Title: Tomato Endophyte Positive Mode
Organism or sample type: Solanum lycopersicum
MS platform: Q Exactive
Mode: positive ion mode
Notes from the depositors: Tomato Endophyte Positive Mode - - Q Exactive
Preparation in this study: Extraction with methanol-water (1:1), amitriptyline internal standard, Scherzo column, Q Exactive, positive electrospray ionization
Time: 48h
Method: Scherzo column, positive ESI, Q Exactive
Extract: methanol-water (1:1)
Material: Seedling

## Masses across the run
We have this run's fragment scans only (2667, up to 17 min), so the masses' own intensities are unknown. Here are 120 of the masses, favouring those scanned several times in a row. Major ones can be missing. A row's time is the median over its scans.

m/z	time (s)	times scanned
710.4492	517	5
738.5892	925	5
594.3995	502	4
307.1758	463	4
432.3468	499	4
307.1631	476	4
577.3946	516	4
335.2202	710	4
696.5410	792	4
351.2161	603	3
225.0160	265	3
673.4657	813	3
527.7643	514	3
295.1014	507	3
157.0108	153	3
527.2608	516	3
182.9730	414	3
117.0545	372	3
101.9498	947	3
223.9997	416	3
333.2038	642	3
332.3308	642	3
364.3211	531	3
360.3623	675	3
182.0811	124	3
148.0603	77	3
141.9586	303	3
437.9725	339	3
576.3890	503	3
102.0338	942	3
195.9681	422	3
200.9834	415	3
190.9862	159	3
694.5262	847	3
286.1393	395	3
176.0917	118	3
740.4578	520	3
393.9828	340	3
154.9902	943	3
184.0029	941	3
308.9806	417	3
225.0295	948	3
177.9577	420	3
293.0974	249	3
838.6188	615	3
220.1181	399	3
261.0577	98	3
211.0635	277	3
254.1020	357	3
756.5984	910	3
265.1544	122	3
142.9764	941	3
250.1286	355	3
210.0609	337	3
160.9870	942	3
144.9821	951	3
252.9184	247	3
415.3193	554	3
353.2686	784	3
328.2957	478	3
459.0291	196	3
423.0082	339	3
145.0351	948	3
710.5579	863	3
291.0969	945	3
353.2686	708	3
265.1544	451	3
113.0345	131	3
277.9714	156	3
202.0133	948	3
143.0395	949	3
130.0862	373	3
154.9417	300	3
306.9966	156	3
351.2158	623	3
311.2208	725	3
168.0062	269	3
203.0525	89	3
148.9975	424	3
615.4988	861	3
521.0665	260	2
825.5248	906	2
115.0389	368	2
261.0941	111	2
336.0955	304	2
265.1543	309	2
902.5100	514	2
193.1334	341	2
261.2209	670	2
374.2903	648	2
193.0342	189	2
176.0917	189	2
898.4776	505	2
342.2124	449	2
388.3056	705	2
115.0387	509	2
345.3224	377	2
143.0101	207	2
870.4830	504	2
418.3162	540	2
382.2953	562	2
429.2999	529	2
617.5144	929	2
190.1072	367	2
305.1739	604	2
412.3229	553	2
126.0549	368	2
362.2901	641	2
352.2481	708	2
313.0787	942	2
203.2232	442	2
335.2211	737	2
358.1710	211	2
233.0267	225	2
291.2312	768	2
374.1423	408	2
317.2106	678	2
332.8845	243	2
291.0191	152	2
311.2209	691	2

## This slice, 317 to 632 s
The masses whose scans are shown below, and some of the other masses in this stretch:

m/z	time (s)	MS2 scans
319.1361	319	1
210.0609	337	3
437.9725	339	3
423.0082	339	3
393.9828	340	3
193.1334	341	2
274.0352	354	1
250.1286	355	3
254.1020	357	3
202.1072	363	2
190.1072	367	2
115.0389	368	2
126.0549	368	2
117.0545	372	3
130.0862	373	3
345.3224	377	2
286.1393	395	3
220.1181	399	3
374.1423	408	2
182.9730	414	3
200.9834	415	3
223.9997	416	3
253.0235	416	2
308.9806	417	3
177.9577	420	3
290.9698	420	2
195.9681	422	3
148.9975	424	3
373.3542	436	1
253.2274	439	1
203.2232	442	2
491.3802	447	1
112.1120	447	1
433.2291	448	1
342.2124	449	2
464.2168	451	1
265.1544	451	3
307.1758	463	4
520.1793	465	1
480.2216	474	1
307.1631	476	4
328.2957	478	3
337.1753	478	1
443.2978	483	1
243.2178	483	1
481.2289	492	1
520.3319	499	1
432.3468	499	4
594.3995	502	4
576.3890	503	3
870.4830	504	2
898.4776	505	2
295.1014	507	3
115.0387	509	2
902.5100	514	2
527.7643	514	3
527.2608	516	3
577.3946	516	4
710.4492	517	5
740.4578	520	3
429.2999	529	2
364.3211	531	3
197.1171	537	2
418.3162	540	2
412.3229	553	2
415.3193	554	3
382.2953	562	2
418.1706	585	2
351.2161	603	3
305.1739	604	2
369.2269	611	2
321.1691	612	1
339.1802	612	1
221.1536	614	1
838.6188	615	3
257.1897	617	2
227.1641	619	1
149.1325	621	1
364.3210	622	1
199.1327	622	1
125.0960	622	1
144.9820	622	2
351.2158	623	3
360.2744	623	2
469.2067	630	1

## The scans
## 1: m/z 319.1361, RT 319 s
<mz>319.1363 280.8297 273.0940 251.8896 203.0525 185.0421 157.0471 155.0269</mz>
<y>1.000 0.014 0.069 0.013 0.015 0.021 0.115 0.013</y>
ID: C12H24NaO8+; most likely C12H24O8 as [M+Na]+. No structure assigned.
Annotated peaks:
319.1363 C12H24NaO8+ precursor
273.0940 C10H18NaO7+ (loss of C2H6O)
203.0525 C6H12NaO6+ (loss of C6H12O2)
185.0421 C6H10NaO5+ (loss of C6H14O3)
157.0471 C5H10NaO4+ (loss of C7H14O4)

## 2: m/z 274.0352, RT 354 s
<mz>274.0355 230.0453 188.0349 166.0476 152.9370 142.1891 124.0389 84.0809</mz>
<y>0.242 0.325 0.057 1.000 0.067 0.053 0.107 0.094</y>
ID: C8H13NNaO6S+; most likely C8H13NO6S as [M+Na]+. No structure assigned. Class: Carboxylic acids and derivatives.
Chance of each structure for C8H13NO6S [M+Na]+:
17% CS(=O)CCC(NC(=O)CC(=O)O)C(=O)O (in silico)
83% other
Annotated peaks:
274.0355 C8H13NNaO6S+ precursor
230.0453 C7H13NNaO4S+ (loss of CO2)
188.0349 C5H11NNaO3S+ (loss of C3H2O3)
166.0476 C6H9NNaO3+ (loss of C2H4O3S)
124.0389 C6H6NO2+
84.0809 C5H10N+ (loss of C3H3NaO6S)

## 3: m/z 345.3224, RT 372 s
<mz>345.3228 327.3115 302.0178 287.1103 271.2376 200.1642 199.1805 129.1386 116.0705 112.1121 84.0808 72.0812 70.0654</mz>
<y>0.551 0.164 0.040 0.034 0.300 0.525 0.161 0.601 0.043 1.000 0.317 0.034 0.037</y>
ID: C18H41N4O2+; most likely C18H40N4O2 as [M+H]+. No structure assigned.
Chance of each structure for C18H40N4O2 [M+H]+:
20% CCCCCC(O)CC(=O)NCCCNCCCCNCCCN (in silico)
80% other
Annotated peaks:
345.3228 C18H41N4O2+ precursor
327.3115 C18H39N4O+ (loss of H2O)
271.2376 C15H31N2O2+ (loss of C3H10N2)
200.1642 C11H22NO2+ (loss of C7H19N3)
199.1805 C11H23N2O+ (loss of C7H18N2O)
129.1386 C7H17N2+
116.0705 C5H10NO2+
112.1121 C7H14N+
84.0808 C5H10N+

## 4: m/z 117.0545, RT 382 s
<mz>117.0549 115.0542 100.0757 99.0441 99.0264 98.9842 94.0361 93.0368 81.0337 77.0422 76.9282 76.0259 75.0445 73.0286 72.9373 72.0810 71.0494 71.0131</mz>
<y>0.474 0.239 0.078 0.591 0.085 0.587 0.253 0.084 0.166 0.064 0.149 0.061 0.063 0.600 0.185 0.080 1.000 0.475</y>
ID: The ion is C5H9O3+.
Annotated peaks:
117.0549 C5H9O3+ precursor
99.0441 C5H7O2+ (loss of H2O)
81.0337 C5H5O+ (loss of 2 H2O)
75.0445 C3H7O2+ (loss of C2H2O)
73.0286 C3H5O2+ (loss of C2H4O)
71.0494 C4H7O+ (loss of CH2O2)
71.0131 C3H3O2+ (loss of C2H6O)

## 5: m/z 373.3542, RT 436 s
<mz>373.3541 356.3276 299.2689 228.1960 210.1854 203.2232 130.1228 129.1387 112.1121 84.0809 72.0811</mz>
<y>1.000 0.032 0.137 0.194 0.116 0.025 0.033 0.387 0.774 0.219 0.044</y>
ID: C20H45N4O2+; most likely C20H44N4O2 as [M+H]+. No structure assigned. Class: Fatty Acyls.
Chance of each structure for C20H44N4O2 [M+H]+:
9% CCCCCC(O)CCCC(=O)NCCCNCCCCNCCCN (in silico)
6% CCCCCCC(O)CCC(=O)NCCCNCCCCNCCCN (in silico)
85% other
Annotated peaks:
373.3541 C20H45N4O2+ precursor
356.3276 C20H42N3O2+ (loss of NH3)
299.2689 C17H35N2O2+ (loss of C3H10N2)
228.1960 C13H26NO2+ (loss of C7H19N3)
130.1228 C7H16NO+
129.1387 C7H17N2+
112.1121 C7H14N+
84.0809 C5H10N+
72.0811 C4H10N+

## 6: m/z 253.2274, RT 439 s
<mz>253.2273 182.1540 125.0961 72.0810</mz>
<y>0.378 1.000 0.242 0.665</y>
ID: The ion is C15H29N2O+.
Annotated peaks:
253.2273 C15H29N2O+ precursor
182.1540 C11H20NO+ (loss of C4H9N)
125.0961 C8H13O+ (loss of C7H16N2)
72.0810 C4H10N+ (loss of C11H19NO)

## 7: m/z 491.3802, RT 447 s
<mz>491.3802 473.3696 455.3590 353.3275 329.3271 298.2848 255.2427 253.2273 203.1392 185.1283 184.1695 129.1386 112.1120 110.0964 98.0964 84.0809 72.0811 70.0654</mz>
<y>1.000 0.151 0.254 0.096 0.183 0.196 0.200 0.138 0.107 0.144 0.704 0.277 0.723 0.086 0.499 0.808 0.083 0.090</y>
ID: C24H51N4O6+; most likely C24H50N4O6 as [M+H]+. No structure assigned.
Annotated peaks:
491.3802 C24H51N4O6+ precursor
473.3696 C24H49N4O5+ (loss of H2O)
455.3590 C24H47N4O4+ (loss of 2 H2O)
353.3275 C20H41N4O+ (loss of C4H10O5)
329.3271 C18H41N4O+ (loss of C6H10O5)
298.2848 C17H36N3O+ (loss of C7H15NO5)
255.2427 C15H31N2O+
253.2273 C15H29N2O+
203.1392 C9H19N2O3+
185.1283 C9H17N2O2+
184.1695 C11H22NO+
129.1386 C7H17N2+
112.1120 C7H14N+
110.0964 C7H12N+
98.0964 C6H12N+
84.0809 C5H10N+
72.0811 C4H10N+
70.0654 C4H8N+

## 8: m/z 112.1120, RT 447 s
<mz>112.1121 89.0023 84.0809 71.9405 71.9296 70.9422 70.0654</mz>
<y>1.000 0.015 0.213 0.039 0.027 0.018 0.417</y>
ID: The ion is C7H14N+. Possibly formed in the source.
Annotated peaks:
112.1121 C7H14N+ precursor
84.0809 C5H10N+ (loss of C2H4)
70.0654 C4H8N+ (loss of C3H6)

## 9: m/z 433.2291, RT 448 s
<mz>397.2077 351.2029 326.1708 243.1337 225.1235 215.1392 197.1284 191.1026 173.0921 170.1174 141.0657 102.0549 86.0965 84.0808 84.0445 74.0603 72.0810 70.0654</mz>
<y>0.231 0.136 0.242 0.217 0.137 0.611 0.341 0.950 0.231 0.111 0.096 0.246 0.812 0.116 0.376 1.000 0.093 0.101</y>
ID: C18H33N4O8+; most likely C18H32N4O8 as [M+H]+. No structure assigned.
Annotated peaks:
397.2077 C18H29N4O6+ (loss of 2 H2O)
326.1708 C15H24N3O5+ (loss of C3H9NO3)
243.1337 C11H19N2O4+ (loss of C7H14N2O4)
225.1235 C11H17N2O3+
215.1392 C10H19N2O3+
197.1284 C10H17N2O2+
191.1026 C7H15N2O4+
173.0921 C7H13N2O3+
170.1174 C9H16NO2+
141.0657 C6H9N2O2+
102.0549 C4H8NO2+
86.0965 C5H12N+
84.0808 C5H10N+
84.0445 C4H6NO+
74.0603 C3H8NO+
72.0810 C4H10N+
70.0654 C4H8N+

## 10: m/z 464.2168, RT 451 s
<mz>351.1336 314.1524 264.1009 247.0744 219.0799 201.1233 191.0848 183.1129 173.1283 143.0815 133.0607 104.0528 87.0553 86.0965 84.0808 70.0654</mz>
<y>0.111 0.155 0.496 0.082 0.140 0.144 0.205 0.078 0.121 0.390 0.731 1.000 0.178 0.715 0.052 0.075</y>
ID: C18H34N5O7S+; most likely C18H33N5O7S as [M+H]+. No structure assigned. Class: Polypeptides.
Chance of each structure for C18H33N5O7S [M+H]+:
13% CCC(C)C(N)C(=O)NC(CO)C(=O)NC(CCSC)C(=O)NC(CC(N)=O)C(=O)O (in silico)
87% other
Annotated peaks:
351.1336 C12H23N4O6S+ (loss of C6H11NO)
314.1524 C14H24N3O3S+ (loss of C4H10N2O4)
264.1009 C9H18N3O4S+
201.1233 C9H17N2O3+
183.1129 C9H15N2O2+
173.1283 C8H17N2O2+
143.0815 C6H11N2O2+
133.0607 C4H9N2O3+
104.0528 C4H10NS+
87.0553 C3H7N2O+
86.0965 C5H12N+
84.0808 C5H10N+
70.0654 C4H8N+

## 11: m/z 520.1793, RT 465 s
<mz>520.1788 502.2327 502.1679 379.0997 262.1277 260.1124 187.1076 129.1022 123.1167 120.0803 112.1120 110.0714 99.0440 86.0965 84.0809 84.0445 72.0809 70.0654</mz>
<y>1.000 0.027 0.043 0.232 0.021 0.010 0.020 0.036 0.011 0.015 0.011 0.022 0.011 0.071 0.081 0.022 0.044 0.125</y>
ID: The ion is C23H31NNaO11+. Class: Cinnamic acids and derivatives. Another ion of the same compound would help confirm this.
Annotated peaks:
520.1788 C23H31NNaO11+ precursor
502.1679 C23H29NNaO10+ (loss of H2O)
379.0997 C16H20NaO9+ (loss of C7H11NO2)
262.1277 C11H20NO6+
260.1124 C11H18NO6+
123.1167 C9H15+
120.0803 C8H10N+
112.1120 C7H14N+
99.0440 C5H7O2+
86.0965 C5H12N+
84.0809 C5H10N+
84.0445 C4H6NO+
72.0809 C4H10N+
70.0654 C4H8N+

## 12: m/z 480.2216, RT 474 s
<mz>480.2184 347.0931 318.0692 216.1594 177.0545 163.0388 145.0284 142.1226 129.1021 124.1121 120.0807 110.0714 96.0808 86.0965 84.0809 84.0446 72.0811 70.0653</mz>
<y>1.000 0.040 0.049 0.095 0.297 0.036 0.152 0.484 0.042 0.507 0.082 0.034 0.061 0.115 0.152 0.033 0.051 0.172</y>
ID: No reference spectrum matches. Formula: undetermined. Fragments with one fitting formula: 142.1226 C8H16NO+, 129.1021 C6H13N2O+, 124.1121 C8H14N+, 120.0807 C8H10N+, 110.0714 C5H8N3+, 96.0808 C6H10N+, 86.0965 C5H12N+, 84.0809 C5H10N+, 84.0446 C4H6NO+, 72.0811 C4H10N+, 70.0653 C4H8N+. Often a marker: 120.0807 (phenylalanine immonium), 86.0965 (leucine or isoleucine immonium), 84.0809 (lysine or pipecolate immonium); isomers are possible.

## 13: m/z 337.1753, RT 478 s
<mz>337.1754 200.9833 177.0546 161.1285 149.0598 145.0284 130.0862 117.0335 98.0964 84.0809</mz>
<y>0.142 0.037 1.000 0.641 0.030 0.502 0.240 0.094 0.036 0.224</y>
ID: C17H25N2O5+; most likely C17H24N2O5 as [M+H]+. No structure assigned.
Chance of each structure for C17H24N2O5 [M+H]+:
9% CNC(CCCCNC(=O)C=Cc1ccc(O)c(OC)c1)C(=O)O (in silico)
6% CNCCCCC(NC(=O)C=Cc1ccc(O)c(OC)c1)C(=O)O (in silico)
85% other
Annotated peaks:
337.1754 C17H25N2O5+ precursor
177.0546 C10H9O3+ (loss of C7H16N2O2)
161.1285 C7H17N2O2+ (loss of C10H8O3)
145.0284 C9H5O2+ (loss of C8H20N2O3)
130.0862 C6H12NO2+
117.0335 C8H5O+
84.0809 C5H10N+

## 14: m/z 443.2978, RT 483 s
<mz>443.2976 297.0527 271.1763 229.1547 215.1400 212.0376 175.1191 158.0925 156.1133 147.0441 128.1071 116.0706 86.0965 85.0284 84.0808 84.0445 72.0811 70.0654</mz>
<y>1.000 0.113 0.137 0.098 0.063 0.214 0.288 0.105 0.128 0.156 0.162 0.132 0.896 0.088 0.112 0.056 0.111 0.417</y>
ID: C20H39N6O5+; most likely C20H38N6O5 as [M+H]+. No structure assigned.
Annotated peaks:
443.2976 C20H39N6O5+ precursor
271.1763 C12H23N4O3+ (loss of C8H16N2O2)
229.1547 C11H21N2O3+
175.1191 C6H15N4O2+
158.0925 C6H12N3O2+
156.1133 C7H14N3O+
147.0441 C9H7O2+
128.1071 C7H14NO+
116.0706 C5H10NO2+
86.0965 C5H12N+
85.0284 C4H5O2+
84.0808 C5H10N+
84.0445 C4H6NO+
72.0811 C4H10N+
70.0654 C4H8N+

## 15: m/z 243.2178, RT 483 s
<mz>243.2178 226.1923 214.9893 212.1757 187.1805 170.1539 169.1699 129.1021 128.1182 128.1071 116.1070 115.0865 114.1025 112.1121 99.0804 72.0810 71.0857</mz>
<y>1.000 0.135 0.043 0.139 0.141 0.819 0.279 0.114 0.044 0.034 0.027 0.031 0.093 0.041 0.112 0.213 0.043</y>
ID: C12H27N4O+; most likely C12H26N4O as [M+H]+. No structure assigned.
Annotated peaks:
243.2178 C12H27N4O+ precursor
226.1923 C12H24N3O+ (loss of NH3)
212.1757 C11H22N3O+ (loss of CH5N)
187.1805 C10H23N2O+ (loss of C2H4N2)
170.1539 C10H20NO+ (loss of C2H7N3)
169.1699 C10H21N2+ (loss of C2H6N2O)
129.1021 C6H13N2O+ (loss of C6H14N2)
128.1182 C6H14N3+ (loss of C6H13NO)
128.1071 C7H14NO+ (loss of C5H13N3)
114.1025 C5H12N3+ (loss of C7H15NO)
112.1121 C7H14N+ (loss of C5H13N3O)
99.0804 C6H11O+ (loss of C6H16N4)
72.0810 C4H10N+ (loss of C8H17N3O)
71.0857 C5H11+ (loss of C7H16N4O)

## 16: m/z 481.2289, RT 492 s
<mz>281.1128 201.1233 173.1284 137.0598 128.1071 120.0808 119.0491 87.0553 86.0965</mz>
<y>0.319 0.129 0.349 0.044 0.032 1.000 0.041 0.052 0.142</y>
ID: C22H33N4O8+; most likely C22H32N4O8 as [M+H]+. No structure assigned.
Chance of each structure for C22H32N4O8 [M+H]+:
15% CC(C)CC(NC(=O)C(N)CO)C(=O)NC(Cc1ccccc1)C(=O)NC(CC(=O)O)C(=O)O (in silico)
6% CCC(C)C(NC(=O)C(N)CO)C(=O)NC(Cc1ccccc1)C(=O)NC(CC(=O)O)C(=O)O (in silico)
79% other
Annotated peaks:
281.1128 C13H17N2O5+
201.1233 C9H17N2O3+
173.1284 C8H17N2O2+
137.0598 C8H9O2+
120.0808 C8H10N+
119.0491 C8H7O+
87.0553 C3H7N2O+
86.0965 C5H12N+

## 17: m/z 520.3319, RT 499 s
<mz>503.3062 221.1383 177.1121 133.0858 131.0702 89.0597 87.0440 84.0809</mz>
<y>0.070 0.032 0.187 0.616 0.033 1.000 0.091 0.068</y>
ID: The ion is C22H50NO12+. Class: Organooxygen compounds.
Annotated peaks:
503.3062 C22H47O12+ (loss of NH3)
177.1121 C8H17O4+
133.0858 C6H13O3+
89.0597 C4H9O2+
87.0440 C4H7O2+

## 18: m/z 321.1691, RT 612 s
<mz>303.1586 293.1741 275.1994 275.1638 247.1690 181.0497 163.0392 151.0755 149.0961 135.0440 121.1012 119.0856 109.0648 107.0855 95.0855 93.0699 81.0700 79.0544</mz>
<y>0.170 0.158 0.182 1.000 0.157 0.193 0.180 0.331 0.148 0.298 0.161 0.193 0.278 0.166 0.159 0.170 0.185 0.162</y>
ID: The ion is C18H25O5+.
Annotated peaks:
303.1586 C18H23O4+ (loss of H2O)
293.1741 C17H25O4+ (loss of CO)
275.1638 C17H23O3+ (loss of CH2O2)
247.1690 C16H23O2+ (loss of C2H2O3)
181.0497 C9H9O4+ (loss of C9H16O)
163.0392 C9H7O3+ (loss of C9H18O2)
151.0755 C9H11O2+ (loss of C9H14O3)
149.0961 C10H13O+ (loss of C8H12O4)
135.0440 C8H7O2+ (loss of C10H18O3)
121.1012 C9H13+
119.0856 C9H11+
109.0648 C7H9O+
107.0855 C8H11+
95.0855 C7H11+
93.0699 C7H9+
81.0700 C6H9+
79.0544 C6H7+

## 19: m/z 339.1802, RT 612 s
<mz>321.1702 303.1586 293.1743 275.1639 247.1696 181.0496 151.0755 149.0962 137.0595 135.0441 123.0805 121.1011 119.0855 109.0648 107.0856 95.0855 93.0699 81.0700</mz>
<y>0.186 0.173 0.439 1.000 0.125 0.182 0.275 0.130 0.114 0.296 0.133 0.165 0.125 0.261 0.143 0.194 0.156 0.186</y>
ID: The ion is C18H27O6+.
Annotated peaks:
321.1702 C18H25O5+ (loss of H2O)
303.1586 C18H23O4+ (loss of 2 H2O)
293.1743 C17H25O4+ (loss of CH2O2)
275.1639 C17H23O3+ (loss of CH2O2 + H2O)
247.1696 C16H23O2+ (loss of C2H4O4)
181.0496 C9H9O4+ (loss of C9H18O2)
151.0755 C9H11O2+ (loss of C9H16O4)
149.0962 C10H13O+ (loss of C8H14O5)
137.0595 C8H9O2+
135.0441 C8H7O2+
123.0805 C8H11O+
121.1011 C9H13+
119.0855 C9H11+
109.0648 C7H9O+
107.0856 C8H11+
95.0855 C7H11+
93.0699 C7H9+
81.0700 C6H9+

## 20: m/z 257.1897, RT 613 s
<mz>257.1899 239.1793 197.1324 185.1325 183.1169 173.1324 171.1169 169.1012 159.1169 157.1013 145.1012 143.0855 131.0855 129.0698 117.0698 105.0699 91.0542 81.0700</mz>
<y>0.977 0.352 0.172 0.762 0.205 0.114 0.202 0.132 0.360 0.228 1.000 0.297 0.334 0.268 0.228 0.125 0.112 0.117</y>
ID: The ion is C18H25O+.
Annotated peaks:
257.1899 C18H25O+ precursor
239.1793 C18H23+ (loss of H2O)
197.1324 C15H17+ (loss of C3H8O)
185.1325 C14H17+ (loss of C4H8O)
183.1169 C14H15+ (loss of C4H10O)
173.1324 C13H17+ (loss of C5H8O)
171.1169 C13H15+ (loss of C5H10O)
169.1012 C13H13+ (loss of C5H12O)
159.1169 C12H15+ (loss of C6H10O)
157.1013 C12H13+ (loss of C6H12O)
145.1012 C11H13+ (loss of C7H12O)
143.0855 C11H11+ (loss of C7H14O)
131.0855 C10H11+ (loss of C8H14O)
129.0698 C10H9+ (loss of C8H16O)
117.0698 C9H9+ (loss of C9H16O)
105.0699 C8H9+ (loss of C10H16O)
91.0542 C7H7+ (loss of C11H18O)
81.0700 C6H9+ (loss of C12H16O)

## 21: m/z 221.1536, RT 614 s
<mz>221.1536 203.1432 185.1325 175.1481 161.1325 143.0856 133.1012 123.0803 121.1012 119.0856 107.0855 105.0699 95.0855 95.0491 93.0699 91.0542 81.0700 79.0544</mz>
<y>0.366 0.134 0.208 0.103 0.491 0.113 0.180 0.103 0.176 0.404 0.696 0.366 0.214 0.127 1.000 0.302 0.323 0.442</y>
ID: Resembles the [M+H-H2O]+ spectrum of Walleminone (C=C1CC(O)C(O)C(C)C(=O)CC2C1CC2(C)C, m/z 235.1693); the precursor differs by -CH2. Ion formula C14H21O2+. The formula is firmer than the structure.
Annotated peaks:
221.1536 C14H21O2+ precursor
203.1432 C14H19O+ (loss of H2O)
185.1325 C14H17+ (loss of 2 H2O)
175.1481 C13H19+ (loss of CH2O2)
161.1325 C12H17+ (loss of C2H4O2)
143.0856 C11H11+
133.1012 C10H13+ (loss of C4H8O2)
123.0803 C8H11O+ (loss of C6H10O)
121.1012 C9H13+ (loss of C5H8O2)
119.0856 C9H11+ (loss of C5H10O2)
107.0855 C8H11+ (loss of C6H10O2)
105.0699 C8H9+ (loss of C6H12O2)
95.0855 C7H11+ (loss of C7H10O2)
95.0491 C6H7O+ (loss of C8H14O)
93.0699 C7H9+ (loss of C7H12O2)
91.0542 C7H7+ (loss of C7H14O2)
81.0700 C6H9+ (loss of C8H12O2)
79.0544 C6H7+ (loss of C8H14O2)

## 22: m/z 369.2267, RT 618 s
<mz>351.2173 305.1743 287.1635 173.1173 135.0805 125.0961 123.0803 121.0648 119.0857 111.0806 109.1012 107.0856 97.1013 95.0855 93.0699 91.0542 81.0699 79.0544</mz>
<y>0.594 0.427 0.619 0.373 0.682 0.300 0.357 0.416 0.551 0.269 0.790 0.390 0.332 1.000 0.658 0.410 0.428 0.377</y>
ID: The ion is C20H33O6+.
Annotated peaks:
351.2173 C20H31O5+ (loss of H2O)
305.1743 C18H25O4+
287.1635 C18H23O3+
173.1173 C9H17O3+ (loss of C11H16O3)
135.0805 C9H11O+
125.0961 C8H13O+
123.0803 C8H11O+
121.0648 C8H9O+
119.0857 C9H11+
111.0806 C7H11O+
109.1012 C8H13+
107.0856 C8H11+
97.1013 C7H13+
95.0855 C7H11+
93.0699 C7H9+
91.0542 C7H7+
81.0699 C6H9+
79.0544 C6H7+

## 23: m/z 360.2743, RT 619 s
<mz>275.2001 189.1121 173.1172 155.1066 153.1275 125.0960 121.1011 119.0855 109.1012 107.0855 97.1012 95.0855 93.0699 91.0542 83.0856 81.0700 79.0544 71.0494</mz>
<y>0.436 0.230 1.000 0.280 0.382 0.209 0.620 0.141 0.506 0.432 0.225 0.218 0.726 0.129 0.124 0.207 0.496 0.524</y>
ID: C19H38NO5+; most likely C19H34O5 as [M+NH4]+. No structure assigned.
Annotated peaks:
275.2001 C18H27O2+
189.1121 C9H17O4+ (loss of C10H21NO)
173.1172 C9H17O3+ (loss of C10H21NO2)
155.1066 C9H15O2+
153.1275 C10H17O+
125.0960 C8H13O+
121.1011 C9H13+
119.0855 C9H11+
109.1012 C8H13+
107.0855 C8H11+
97.1012 C7H13+
95.0855 C7H11+
93.0699 C7H9+
91.0542 C7H7+
83.0856 C6H11+
81.0700 C6H9+
79.0544 C6H7+
71.0494 C4H7O+

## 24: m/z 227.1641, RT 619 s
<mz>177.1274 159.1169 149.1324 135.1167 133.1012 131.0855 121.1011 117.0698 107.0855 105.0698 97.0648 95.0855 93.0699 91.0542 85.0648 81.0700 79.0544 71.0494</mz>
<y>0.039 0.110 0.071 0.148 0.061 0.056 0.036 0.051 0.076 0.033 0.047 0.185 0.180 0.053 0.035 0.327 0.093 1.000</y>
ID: The ion is C13H23O3+.
Annotated peaks:
159.1169 C12H15+
149.1324 C11H17+ (loss of C2H6O3)
135.1167 C10H15+ (loss of C3H8O3)
133.1012 C10H13+
131.0855 C10H11+
117.0698 C9H9+
107.0855 C8H11+ (loss of C5H12O3)
97.0648 C6H9O+ (loss of C7H14O2)
95.0855 C7H11+ (loss of C6H12O3)
93.0699 C7H9+ (loss of C6H14O3)
91.0542 C7H7+
81.0700 C6H9+ (loss of C7H14O3)
79.0544 C6H7+ (loss of C7H16O3)
71.0494 C4H7O+ (loss of C9H16O2)

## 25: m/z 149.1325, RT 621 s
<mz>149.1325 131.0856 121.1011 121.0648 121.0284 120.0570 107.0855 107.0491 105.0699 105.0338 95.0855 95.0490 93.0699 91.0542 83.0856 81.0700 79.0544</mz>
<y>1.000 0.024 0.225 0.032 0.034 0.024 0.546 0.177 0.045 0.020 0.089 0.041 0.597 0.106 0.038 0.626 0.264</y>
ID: The ion is C11H17+.
Annotated peaks:
149.1325 C11H17+ precursor
121.1011 C9H13+ (loss of C2H4)
107.0855 C8H11+ (loss of C3H6)
105.0699 C8H9+ (loss of C3H8)
95.0855 C7H11+ (loss of C4H6)
93.0699 C7H9+ (loss of C4H8)
91.0542 C7H7+ (loss of C4H10)
83.0856 C6H11+ (loss of C5H6)
81.0700 C6H9+ (loss of C5H8)
79.0544 C6H7+ (loss of C5H10)

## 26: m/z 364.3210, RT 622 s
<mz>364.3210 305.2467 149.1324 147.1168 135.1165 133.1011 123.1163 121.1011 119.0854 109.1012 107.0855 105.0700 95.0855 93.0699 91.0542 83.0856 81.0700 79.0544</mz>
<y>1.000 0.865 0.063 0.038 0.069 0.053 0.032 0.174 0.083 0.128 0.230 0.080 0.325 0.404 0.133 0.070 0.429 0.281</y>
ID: C23H42NO2+; most likely C23H42NO2 as [M]+. No structure assigned. Class: Organonitrogen compounds.
Annotated peaks:
364.3210 C23H42NO2+ precursor
305.2467 C20H33O2+ (loss of C3H9N)
149.1324 C11H17+
147.1168 C11H15+
135.1165 C10H15+
133.1011 C10H13+
121.1011 C9H13+
119.0854 C9H11+
109.1012 C8H13+
107.0855 C8H11+
105.0700 C8H9+
95.0855 C7H11+
93.0699 C7H9+
91.0542 C7H7+
83.0856 C6H11+
81.0700 C6H9+
79.0544 C6H7+

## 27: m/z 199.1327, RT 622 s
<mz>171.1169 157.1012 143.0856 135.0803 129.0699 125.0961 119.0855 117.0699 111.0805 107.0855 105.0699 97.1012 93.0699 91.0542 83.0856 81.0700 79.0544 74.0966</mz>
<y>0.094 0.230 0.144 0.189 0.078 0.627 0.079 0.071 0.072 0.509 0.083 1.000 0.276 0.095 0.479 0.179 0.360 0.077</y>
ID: The ion is C11H19O3+.
Chance of each structure for C11H20O4 [M+H-H2O]+:
15% azelaic acid monoethyl ester, CCOC(=O)CCCCCCCC(=O)O
85% other
Annotated peaks:
135.0803 C9H11O+
129.0699 C10H9+
125.0961 C8H13O+ (loss of C3H6O2)
119.0855 C9H11+
117.0699 C9H9+
111.0805 C7H11O+ (loss of C4H8O2)
107.0855 C8H11+ (loss of C3H8O3)
105.0699 C8H9+
97.1012 C7H13+ (loss of C4H6O3)
93.0699 C7H9+ (loss of C4H10O3)
91.0542 C7H7+
83.0856 C6H11+ (loss of C5H8O3)
81.0700 C6H9+ (loss of C5H10O3)
79.0544 C6H7+ (loss of C5H12O3)

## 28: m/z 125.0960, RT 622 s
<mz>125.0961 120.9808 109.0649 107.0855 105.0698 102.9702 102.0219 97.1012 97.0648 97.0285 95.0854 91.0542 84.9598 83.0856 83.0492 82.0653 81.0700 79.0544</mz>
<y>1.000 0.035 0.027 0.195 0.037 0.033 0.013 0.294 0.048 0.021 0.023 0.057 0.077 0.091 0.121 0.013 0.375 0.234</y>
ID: The ion is C8H13O+. Possibly formed in the source.
Annotated peaks:
125.0961 C8H13O+ precursor
109.0649 C7H9O+ (loss of CH4)
107.0855 C8H11+ (loss of H2O)
97.1012 C7H13+ (loss of CO)
97.0648 C6H9O+ (loss of C2H4)
95.0854 C7H11+ (loss of CH2O)
91.0542 C7H7+
83.0856 C6H11+ (loss of C2H2O)
83.0492 C5H7O+ (loss of C3H6)
81.0700 C6H9+ (loss of C2H4O)
79.0544 C6H7+ (loss of C2H6O)

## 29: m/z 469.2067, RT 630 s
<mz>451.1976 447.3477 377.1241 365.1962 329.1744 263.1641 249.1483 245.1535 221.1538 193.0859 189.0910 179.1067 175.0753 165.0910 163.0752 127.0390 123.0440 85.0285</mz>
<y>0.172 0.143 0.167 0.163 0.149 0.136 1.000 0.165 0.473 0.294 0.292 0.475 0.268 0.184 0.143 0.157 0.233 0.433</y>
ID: The ion is C23H33O10+.
Annotated peaks:
451.1976 C23H31O9+ (loss of H2O)
365.1962 C20H29O6+ (loss of C3H4O4)
329.1744 C20H25O4+ (loss of C3H8O6)
263.1641 C16H23O3+
249.1483 C15H21O3+
245.1535 C16H21O2+
221.1538 C14H21O2+
193.0859 C11H13O3+
189.0910 C12H13O2+
179.1067 C11H15O2+
175.0753 C11H11O2+
165.0910 C10H13O2+
163.0752 C10H11O2+
127.0390 C6H7O3+
123.0440 C7H7O2+
85.0285 C4H5O2+

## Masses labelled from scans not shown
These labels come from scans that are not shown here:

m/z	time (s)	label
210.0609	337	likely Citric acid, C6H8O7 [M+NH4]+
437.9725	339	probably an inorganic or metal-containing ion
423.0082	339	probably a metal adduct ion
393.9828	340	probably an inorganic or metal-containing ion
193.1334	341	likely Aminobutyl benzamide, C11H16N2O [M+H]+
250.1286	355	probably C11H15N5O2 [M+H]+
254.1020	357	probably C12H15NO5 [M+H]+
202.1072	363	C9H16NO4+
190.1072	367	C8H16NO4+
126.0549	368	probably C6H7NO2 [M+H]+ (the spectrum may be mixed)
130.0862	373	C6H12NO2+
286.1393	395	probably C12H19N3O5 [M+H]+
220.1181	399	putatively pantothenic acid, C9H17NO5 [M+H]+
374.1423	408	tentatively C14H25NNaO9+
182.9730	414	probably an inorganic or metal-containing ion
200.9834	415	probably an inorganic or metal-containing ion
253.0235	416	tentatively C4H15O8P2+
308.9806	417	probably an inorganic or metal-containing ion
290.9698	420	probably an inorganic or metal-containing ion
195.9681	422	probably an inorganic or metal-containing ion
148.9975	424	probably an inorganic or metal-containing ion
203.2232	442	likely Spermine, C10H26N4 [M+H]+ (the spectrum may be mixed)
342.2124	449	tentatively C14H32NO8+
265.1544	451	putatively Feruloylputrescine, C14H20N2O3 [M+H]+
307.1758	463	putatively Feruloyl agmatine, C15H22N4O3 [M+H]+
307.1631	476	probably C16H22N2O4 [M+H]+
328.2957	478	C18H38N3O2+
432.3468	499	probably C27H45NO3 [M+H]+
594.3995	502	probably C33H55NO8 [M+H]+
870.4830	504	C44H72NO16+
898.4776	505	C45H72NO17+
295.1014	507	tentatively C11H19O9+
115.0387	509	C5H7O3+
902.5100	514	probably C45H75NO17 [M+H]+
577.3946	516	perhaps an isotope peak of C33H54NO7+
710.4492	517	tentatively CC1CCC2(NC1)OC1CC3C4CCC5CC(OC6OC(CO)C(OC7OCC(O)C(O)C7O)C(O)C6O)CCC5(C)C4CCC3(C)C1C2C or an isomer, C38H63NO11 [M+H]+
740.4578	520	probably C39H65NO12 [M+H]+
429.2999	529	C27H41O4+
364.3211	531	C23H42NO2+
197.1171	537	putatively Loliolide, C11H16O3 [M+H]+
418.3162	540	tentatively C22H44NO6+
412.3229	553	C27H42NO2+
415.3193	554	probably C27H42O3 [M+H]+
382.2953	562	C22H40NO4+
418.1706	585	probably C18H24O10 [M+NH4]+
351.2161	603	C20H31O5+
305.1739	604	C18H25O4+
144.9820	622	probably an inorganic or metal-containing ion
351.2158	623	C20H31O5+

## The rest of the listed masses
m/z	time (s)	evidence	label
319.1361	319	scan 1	probably C12H24O8 [M+Na]+
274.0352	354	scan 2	probably C8H13NO6S [M+Na]+
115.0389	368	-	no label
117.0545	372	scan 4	C5H9O3+
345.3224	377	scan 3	probably C18H40N4O2 [M+H]+
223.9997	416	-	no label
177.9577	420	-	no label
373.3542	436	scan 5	probably C20H44N4O2 [M+H]+
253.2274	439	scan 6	C15H29N2O+
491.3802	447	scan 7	probably C24H50N4O6 [M+H]+
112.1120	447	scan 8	C7H14N+
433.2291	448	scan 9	probably C18H32N4O8 [M+H]+
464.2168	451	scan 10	probably C18H33N5O7S [M+H]+
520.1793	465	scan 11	probably C23H31NNaO11+
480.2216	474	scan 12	no label
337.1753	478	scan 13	probably C17H24N2O5 [M+H]+
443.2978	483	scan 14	probably C20H38N6O5 [M+H]+
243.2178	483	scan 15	probably C12H26N4O [M+H]+
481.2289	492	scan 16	probably C22H32N4O8 [M+H]+
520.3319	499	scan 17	C22H50NO12+
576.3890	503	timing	probably [M+H-H2O]+ of the molecule that gives 594.3995 (C33H55NO8)
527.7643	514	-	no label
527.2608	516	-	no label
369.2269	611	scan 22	C20H33O6+
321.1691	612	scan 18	C18H25O5+
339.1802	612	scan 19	C18H27O6+
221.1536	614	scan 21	C14H21O2+
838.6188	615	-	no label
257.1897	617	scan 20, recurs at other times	C18H25O+ (perhaps background, or a peak's tail)
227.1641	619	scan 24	C13H23O3+
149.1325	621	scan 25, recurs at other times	C11H17+ (perhaps background, or a peak's tail)
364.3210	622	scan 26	probably C23H42NO2 [M]+
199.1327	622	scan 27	C11H19O3+
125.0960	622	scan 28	C8H13O+
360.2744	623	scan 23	probably C19H34O5 [M+NH4]+
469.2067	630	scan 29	C23H33O10+

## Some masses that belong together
- At 502 s, 2 masses probably come from one molecule, C33H55NO8: 594.3995 [M+H]+ and 576.3890 [M+H-H2O]+.